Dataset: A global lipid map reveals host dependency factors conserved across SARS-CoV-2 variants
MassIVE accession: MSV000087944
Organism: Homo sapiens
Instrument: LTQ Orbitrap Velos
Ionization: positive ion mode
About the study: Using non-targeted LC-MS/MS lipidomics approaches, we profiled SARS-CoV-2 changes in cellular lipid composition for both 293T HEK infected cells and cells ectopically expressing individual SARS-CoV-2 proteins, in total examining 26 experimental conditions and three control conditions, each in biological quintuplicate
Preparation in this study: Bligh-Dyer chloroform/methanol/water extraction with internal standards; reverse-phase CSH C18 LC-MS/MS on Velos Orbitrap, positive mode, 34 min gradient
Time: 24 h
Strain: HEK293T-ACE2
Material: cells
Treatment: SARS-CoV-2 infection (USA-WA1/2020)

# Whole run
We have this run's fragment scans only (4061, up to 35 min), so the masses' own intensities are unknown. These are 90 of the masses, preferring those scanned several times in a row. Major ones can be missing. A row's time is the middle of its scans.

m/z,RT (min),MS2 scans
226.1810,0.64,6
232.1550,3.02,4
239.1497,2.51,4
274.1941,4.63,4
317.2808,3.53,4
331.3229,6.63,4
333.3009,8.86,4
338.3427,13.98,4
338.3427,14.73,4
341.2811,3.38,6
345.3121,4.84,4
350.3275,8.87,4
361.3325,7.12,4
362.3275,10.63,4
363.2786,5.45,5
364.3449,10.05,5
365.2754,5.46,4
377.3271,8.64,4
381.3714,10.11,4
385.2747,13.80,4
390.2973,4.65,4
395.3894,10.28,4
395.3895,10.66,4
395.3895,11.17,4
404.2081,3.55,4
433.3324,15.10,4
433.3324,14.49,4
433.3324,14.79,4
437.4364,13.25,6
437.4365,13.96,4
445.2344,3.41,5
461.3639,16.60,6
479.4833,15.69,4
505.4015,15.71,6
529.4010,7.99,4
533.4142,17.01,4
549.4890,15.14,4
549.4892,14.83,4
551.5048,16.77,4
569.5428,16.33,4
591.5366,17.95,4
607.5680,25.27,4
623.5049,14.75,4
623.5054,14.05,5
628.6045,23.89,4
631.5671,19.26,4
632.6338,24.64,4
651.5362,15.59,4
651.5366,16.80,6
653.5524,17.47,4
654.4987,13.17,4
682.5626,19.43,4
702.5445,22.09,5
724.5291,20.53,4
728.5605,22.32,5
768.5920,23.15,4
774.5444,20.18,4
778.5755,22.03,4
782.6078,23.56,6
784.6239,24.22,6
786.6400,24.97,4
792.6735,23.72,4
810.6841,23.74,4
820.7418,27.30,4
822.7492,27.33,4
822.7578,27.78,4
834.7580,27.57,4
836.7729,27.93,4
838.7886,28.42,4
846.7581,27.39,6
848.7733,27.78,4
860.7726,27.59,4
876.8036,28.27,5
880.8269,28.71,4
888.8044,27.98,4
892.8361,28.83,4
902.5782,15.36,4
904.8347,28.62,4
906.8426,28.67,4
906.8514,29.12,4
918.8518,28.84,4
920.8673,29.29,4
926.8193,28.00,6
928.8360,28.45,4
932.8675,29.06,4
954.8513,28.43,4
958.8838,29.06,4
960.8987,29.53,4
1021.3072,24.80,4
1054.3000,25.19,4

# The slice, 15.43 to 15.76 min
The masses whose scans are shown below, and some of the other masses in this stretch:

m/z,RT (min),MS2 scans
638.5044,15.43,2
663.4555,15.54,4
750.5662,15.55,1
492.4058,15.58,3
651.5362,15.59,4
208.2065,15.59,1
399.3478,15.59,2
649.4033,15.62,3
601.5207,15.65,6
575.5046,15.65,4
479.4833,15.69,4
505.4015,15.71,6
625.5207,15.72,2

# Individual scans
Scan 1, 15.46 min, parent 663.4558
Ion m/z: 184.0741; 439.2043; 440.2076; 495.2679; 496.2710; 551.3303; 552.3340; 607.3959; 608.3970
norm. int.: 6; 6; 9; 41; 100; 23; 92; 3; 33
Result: Likely Tris(2,4-di-tert-butylphenyl)phosphate, CC(C)(C)c1ccc(OP(=O)(Oc2ccc(C(C)(C)C)cc2C(C)(C)C)Oc2ccc(C(C)(C)C)cc2C(C)(C)C)c(C(C)(C)C)c1 (C42H63O4P, [M+H]+).

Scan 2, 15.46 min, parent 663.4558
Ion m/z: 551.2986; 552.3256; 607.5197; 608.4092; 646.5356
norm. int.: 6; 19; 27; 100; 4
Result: Composition C42H64O4P+; not identified further. This scan alone may not settle the call.

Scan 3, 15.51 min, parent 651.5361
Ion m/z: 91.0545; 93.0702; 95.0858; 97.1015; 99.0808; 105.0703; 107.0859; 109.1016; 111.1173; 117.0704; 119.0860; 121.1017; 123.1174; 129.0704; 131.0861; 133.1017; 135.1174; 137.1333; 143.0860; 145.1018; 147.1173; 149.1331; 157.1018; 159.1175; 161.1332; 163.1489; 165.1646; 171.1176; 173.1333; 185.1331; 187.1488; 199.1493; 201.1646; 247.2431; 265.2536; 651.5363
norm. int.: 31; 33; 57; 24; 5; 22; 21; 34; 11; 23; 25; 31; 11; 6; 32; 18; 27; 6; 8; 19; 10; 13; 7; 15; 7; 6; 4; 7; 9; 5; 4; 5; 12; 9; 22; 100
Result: Likely formula C43H72O5 ([M+H-H2O]+, ion C43H71O4+).
Annotated peaks: 651.5363 C43H71O4+ precursor; 265.2536 C18H33O+; 247.2431 C18H31+; 201.1646 C15H21+; 199.1493 C15H19+; 187.1488 C14H19+; 185.1331 C14H17+; 173.1333 C13H17+; 171.1176 C13H15+; 165.1646 C12H21+; 163.1489 C12H19+; 161.1332 C12H17+; 159.1175 C12H15+; 157.1018 C12H13+; 149.1331 C11H17+; 147.1173 C11H15+; 145.1018 C11H13+; 143.0860 C11H11+; 137.1333 C10H17+; 135.1174 C10H15+; 133.1017 C10H13+; 131.0861 C10H11+; 129.0704 C10H9+; 123.1174 C9H15+; 121.1017 C9H13+; 119.0860 C9H11+; 117.0704 C9H9+; 111.1173 C8H15+; 109.1016 C8H13+; 107.0859 C8H11+; 105.0703 C8H9+; 99.0808 C6H11O+; 97.1015 C7H13+; 95.0858 C7H11+; 93.0702 C7H9+; 91.0545 C7H7+

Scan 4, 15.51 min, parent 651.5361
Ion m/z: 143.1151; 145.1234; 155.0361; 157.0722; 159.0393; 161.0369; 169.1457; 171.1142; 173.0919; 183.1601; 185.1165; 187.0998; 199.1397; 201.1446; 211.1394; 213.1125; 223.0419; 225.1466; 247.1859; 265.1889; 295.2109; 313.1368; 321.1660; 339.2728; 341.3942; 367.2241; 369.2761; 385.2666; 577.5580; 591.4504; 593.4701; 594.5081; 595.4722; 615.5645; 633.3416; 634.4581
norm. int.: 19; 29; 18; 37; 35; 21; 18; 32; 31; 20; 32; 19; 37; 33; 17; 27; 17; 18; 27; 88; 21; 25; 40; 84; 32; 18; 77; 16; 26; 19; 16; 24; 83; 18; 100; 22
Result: Tentative composition C43H71O4+. This scan alone may not settle the call. Much of the strong signal is not assigned to this ion.

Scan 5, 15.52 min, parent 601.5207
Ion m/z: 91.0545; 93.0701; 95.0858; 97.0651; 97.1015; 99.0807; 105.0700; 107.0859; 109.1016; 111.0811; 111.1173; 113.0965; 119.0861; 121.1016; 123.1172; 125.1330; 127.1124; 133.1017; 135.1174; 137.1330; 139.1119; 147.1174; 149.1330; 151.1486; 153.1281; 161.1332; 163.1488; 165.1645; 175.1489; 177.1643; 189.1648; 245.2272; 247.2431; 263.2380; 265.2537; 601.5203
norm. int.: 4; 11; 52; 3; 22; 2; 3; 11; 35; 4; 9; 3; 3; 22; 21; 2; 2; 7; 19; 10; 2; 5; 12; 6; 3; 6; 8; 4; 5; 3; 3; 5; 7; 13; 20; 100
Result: Likely formula C39H70O5 ([M+H-H2O]+, ion C39H69O4+).
Annotated peaks: 601.5203 C39H69O4+ precursor; 265.2537 C18H33O+; 263.2380 C18H31O+; 247.2431 C18H31+; 245.2272 C18H29+; 189.1648 C14H21+; 177.1643 C13H21+; 175.1489 C13H19+; 165.1645 C12H21+; 163.1488 C12H19+; 161.1332 C12H17+; 153.1281 C10H17O+; 151.1486 C11H19+; 149.1330 C11H17+; 147.1174 C11H15+; 139.1119 C9H15O+; 137.1330 C10H17+; 135.1174 C10H15+; 133.1017 C10H13+; 125.1330 C9H17+; 123.1172 C9H15+; 121.1016 C9H13+; 119.0861 C9H11+; 113.0965 C7H13O+; 111.1173 C8H15+; 111.0811 C7H11O+; 109.1016 C8H13+; 107.0859 C8H11+; 105.0700 C8H9+; 99.0807 C6H11O+; 97.1015 C7H13+; 97.0651 C6H9O+; 95.0858 C7H11+; 93.0701 C7H9+; 91.0545 C7H7+

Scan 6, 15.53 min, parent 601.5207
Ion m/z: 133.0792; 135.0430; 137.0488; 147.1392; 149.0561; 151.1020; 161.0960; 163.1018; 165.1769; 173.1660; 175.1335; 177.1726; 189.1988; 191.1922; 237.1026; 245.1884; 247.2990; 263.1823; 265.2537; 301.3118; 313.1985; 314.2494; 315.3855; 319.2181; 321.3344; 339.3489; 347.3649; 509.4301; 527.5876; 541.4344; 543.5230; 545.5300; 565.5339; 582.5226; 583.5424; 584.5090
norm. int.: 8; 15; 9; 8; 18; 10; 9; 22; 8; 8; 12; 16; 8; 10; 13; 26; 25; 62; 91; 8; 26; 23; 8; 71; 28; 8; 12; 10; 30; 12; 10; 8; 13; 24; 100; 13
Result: Composition C39H69O4+; not identified further. This scan alone may not settle the call. Much of the strong signal is not assigned to this ion.

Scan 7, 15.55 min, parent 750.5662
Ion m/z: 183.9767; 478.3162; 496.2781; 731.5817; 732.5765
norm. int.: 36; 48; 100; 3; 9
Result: Tentative composition C40H81NO9P+. This scan alone may not settle the call.

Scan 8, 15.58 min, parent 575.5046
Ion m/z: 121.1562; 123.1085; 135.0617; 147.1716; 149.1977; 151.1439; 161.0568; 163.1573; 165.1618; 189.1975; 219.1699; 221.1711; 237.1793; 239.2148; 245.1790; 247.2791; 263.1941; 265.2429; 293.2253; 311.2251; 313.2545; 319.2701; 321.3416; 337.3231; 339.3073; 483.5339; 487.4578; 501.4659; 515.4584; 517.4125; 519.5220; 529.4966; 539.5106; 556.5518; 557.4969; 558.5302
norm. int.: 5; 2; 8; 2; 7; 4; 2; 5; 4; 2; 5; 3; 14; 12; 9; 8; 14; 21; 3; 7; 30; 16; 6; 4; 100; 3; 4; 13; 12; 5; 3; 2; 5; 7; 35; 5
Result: Tentative composition C37H67O4+. Much of the strong signal is not assigned to this ion.

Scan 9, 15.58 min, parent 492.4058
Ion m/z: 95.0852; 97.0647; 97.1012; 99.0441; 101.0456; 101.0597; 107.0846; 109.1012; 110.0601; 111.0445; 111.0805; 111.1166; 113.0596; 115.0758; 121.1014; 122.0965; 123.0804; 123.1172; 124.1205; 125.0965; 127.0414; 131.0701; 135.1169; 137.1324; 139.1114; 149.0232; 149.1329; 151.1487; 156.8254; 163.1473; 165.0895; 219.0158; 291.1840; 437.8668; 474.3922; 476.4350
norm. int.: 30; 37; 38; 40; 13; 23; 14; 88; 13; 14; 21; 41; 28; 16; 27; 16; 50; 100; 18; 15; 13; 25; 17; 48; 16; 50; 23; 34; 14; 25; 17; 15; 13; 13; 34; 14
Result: Composition C30H54NO4+; not identified further.
Annotated peaks: 291.1840 C17H25NO3+•; 151.1487 C11H19+; 149.1329 C11H17+; 149.0232 C8H5O3+; 139.1114 C9H15O+; 137.1324 C10H17+; 135.1169 C10H15+; 131.0701 C6H11O3+; 125.0965 C8H13O+; 123.1172 C9H15+; 123.0804 C8H11O+; 121.1014 C9H13+; 115.0758 C6H11O2+; 113.0596 C6H9O2+; 111.1166 C8H15+; 111.0805 C7H11O+; 111.0445 C6H7O2+; 109.1012 C8H13+; 101.0597 C5H9O2+; 99.0441 C5H7O2+; 97.1012 C7H13+; 97.0647 C6H9O+; 95.0852 C7H11+

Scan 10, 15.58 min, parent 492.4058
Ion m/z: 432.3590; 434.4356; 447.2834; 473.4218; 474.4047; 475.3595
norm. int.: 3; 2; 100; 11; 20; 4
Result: Composition C30H54NO4+; not identified further. This scan alone may not settle the call. Much of the strong signal is not assigned to this ion.

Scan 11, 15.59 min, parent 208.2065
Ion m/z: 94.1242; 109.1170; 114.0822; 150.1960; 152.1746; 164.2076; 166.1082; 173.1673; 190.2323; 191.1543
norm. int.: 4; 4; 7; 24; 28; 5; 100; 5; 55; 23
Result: Tentative composition C14H26N+. Much of the strong signal is not assigned to this ion.

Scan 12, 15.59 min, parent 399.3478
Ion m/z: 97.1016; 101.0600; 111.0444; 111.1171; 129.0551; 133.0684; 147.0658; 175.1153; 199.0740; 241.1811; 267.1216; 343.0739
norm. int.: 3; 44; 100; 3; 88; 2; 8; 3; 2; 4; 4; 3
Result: Likely formula C24H46O4 ([M+H]+, ion C24H47O4+). Likely class: Fatty Acyls.
Annotated peaks: 147.0658 C6H11O4+; 129.0551 C6H9O3+; 111.0444 C6H7O2+; 101.0600 C5H9O2+
Chance of each structure for C24H46O4 [M+H]+: bis(7-methyloctyl) hexanedioate, CC(C)CCCCCCOC(=O)CCCCC(=O)OCCCCCCC(C)C 16%; 6-octadecoxy-6-oxohexanoic acid, CCCCCCCCCCCCCCCCCCOC(=O)CCCCC(=O)O 4%; none of these 80%

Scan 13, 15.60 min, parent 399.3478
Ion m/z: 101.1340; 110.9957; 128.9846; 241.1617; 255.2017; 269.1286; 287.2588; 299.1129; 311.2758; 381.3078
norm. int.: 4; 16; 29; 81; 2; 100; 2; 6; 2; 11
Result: Composition C24H47O4+; not identified further. This scan alone may not settle the call. Much of the strong signal is not assigned to this ion.

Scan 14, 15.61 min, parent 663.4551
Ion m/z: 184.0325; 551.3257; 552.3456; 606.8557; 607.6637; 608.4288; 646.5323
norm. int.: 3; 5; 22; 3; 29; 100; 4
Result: Composition C42H64O4P+; not identified further. This scan alone may not settle the call. Much of the strong signal is not assigned to this ion.

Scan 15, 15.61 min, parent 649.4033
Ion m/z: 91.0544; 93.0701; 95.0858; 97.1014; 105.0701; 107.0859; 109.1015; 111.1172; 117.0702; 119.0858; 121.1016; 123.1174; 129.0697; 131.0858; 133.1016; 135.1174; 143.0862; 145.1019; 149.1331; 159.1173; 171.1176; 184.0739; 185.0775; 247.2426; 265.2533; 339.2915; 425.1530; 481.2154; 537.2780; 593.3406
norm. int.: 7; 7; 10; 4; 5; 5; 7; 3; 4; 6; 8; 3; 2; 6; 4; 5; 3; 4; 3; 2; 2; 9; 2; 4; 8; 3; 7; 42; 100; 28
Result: Formula candidates: C40H58O5P+, score 0.26; C29H61O15+, score 0.21. Neutral losses: C4H8 to 593.3406. Fragments with one fitting formula: 135.1174 C10H15+, 131.0858 C10H11+, 121.1016 C9H13+, 119.0858 C9H11+, 109.1015 C8H13+, 107.0859 C8H11+, 95.0858 C7H11+, 93.0701 C7H9+, 91.0544 C7H7+.

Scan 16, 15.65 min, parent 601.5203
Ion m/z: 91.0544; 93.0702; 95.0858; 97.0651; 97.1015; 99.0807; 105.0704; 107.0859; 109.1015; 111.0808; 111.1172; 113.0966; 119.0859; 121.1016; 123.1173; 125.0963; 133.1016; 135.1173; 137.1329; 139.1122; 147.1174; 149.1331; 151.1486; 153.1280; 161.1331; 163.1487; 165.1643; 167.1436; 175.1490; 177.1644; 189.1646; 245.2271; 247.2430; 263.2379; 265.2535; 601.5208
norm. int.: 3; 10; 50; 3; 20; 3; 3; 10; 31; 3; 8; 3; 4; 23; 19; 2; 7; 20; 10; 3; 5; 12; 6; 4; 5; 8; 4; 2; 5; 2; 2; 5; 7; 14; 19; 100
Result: Likely formula C39H70O5 ([M+H-H2O]+, ion C39H69O4+).
Annotated peaks: 601.5208 C39H69O4+ precursor; 265.2535 C18H33O+; 263.2379 C18H31O+; 247.2430 C18H31+; 245.2271 C18H29+; 177.1644 C13H21+; 175.1490 C13H19+; 165.1643 C12H21+; 163.1487 C12H19+; 161.1331 C12H17+; 153.1280 C10H17O+; 151.1486 C11H19+; 149.1331 C11H17+; 147.1174 C11H15+; 139.1122 C9H15O+; 137.1329 C10H17+; 135.1173 C10H15+; 133.1016 C10H13+; 123.1173 C9H15+; 121.1016 C9H13+; 119.0859 C9H11+; 113.0966 C7H13O+; 111.1172 C8H15+; 111.0808 C7H11O+; 109.1015 C8H13+; 107.0859 C8H11+; 105.0704 C8H9+; 99.0807 C6H11O+; 97.1015 C7H13+; 97.0651 C6H9O+; 95.0858 C7H11+; 93.0702 C7H9+; 91.0544 C7H7+

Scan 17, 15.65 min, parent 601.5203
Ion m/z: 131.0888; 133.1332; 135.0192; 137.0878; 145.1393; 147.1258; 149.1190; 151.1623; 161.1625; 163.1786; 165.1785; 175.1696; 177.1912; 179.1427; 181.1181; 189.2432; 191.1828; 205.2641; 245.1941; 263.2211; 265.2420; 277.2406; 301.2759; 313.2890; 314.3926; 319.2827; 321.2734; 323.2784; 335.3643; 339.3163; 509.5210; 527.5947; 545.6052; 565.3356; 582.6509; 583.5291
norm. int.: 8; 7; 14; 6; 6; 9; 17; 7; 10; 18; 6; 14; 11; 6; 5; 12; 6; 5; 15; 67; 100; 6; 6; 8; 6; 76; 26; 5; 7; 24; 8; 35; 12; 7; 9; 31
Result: Tentative composition C39H69O4+. This scan alone may not settle the call. Much of the strong signal is not assigned to this ion.

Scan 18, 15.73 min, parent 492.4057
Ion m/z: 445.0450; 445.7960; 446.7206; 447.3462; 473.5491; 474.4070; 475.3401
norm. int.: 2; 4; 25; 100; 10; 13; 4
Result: Composition C30H54NO4+; not identified further. This scan alone may not settle the call.

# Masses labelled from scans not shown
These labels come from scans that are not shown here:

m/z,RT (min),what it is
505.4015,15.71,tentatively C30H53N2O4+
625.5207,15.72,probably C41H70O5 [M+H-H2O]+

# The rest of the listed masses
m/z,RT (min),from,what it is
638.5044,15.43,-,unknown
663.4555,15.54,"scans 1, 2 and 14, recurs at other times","likely Tris(2,4-di-tert-butylphenyl)phosphate, C42H63O4P [M+H]+, usually a lab contaminant (perhaps background, or a peak's tail)"
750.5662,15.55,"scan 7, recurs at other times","tentatively C40H81NO9P+ (perhaps background, or a peak's tail)"
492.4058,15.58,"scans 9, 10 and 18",C30H54NO4+
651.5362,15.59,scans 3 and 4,probably C43H72O5 [M+H-H2O]+
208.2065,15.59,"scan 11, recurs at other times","tentatively C14H26N+ (the spectrum may be mixed) (perhaps background, or a peak's tail)"
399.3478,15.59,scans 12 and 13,probably C24H46O4 [M+H]+
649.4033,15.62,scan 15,unknown
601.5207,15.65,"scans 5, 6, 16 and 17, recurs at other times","probably C39H70O5 [M+H-H2O]+ (perhaps background, or a peak's tail)"
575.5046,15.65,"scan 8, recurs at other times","tentatively C37H67O4+ (the spectrum may be mixed) (perhaps background, or a peak's tail)"
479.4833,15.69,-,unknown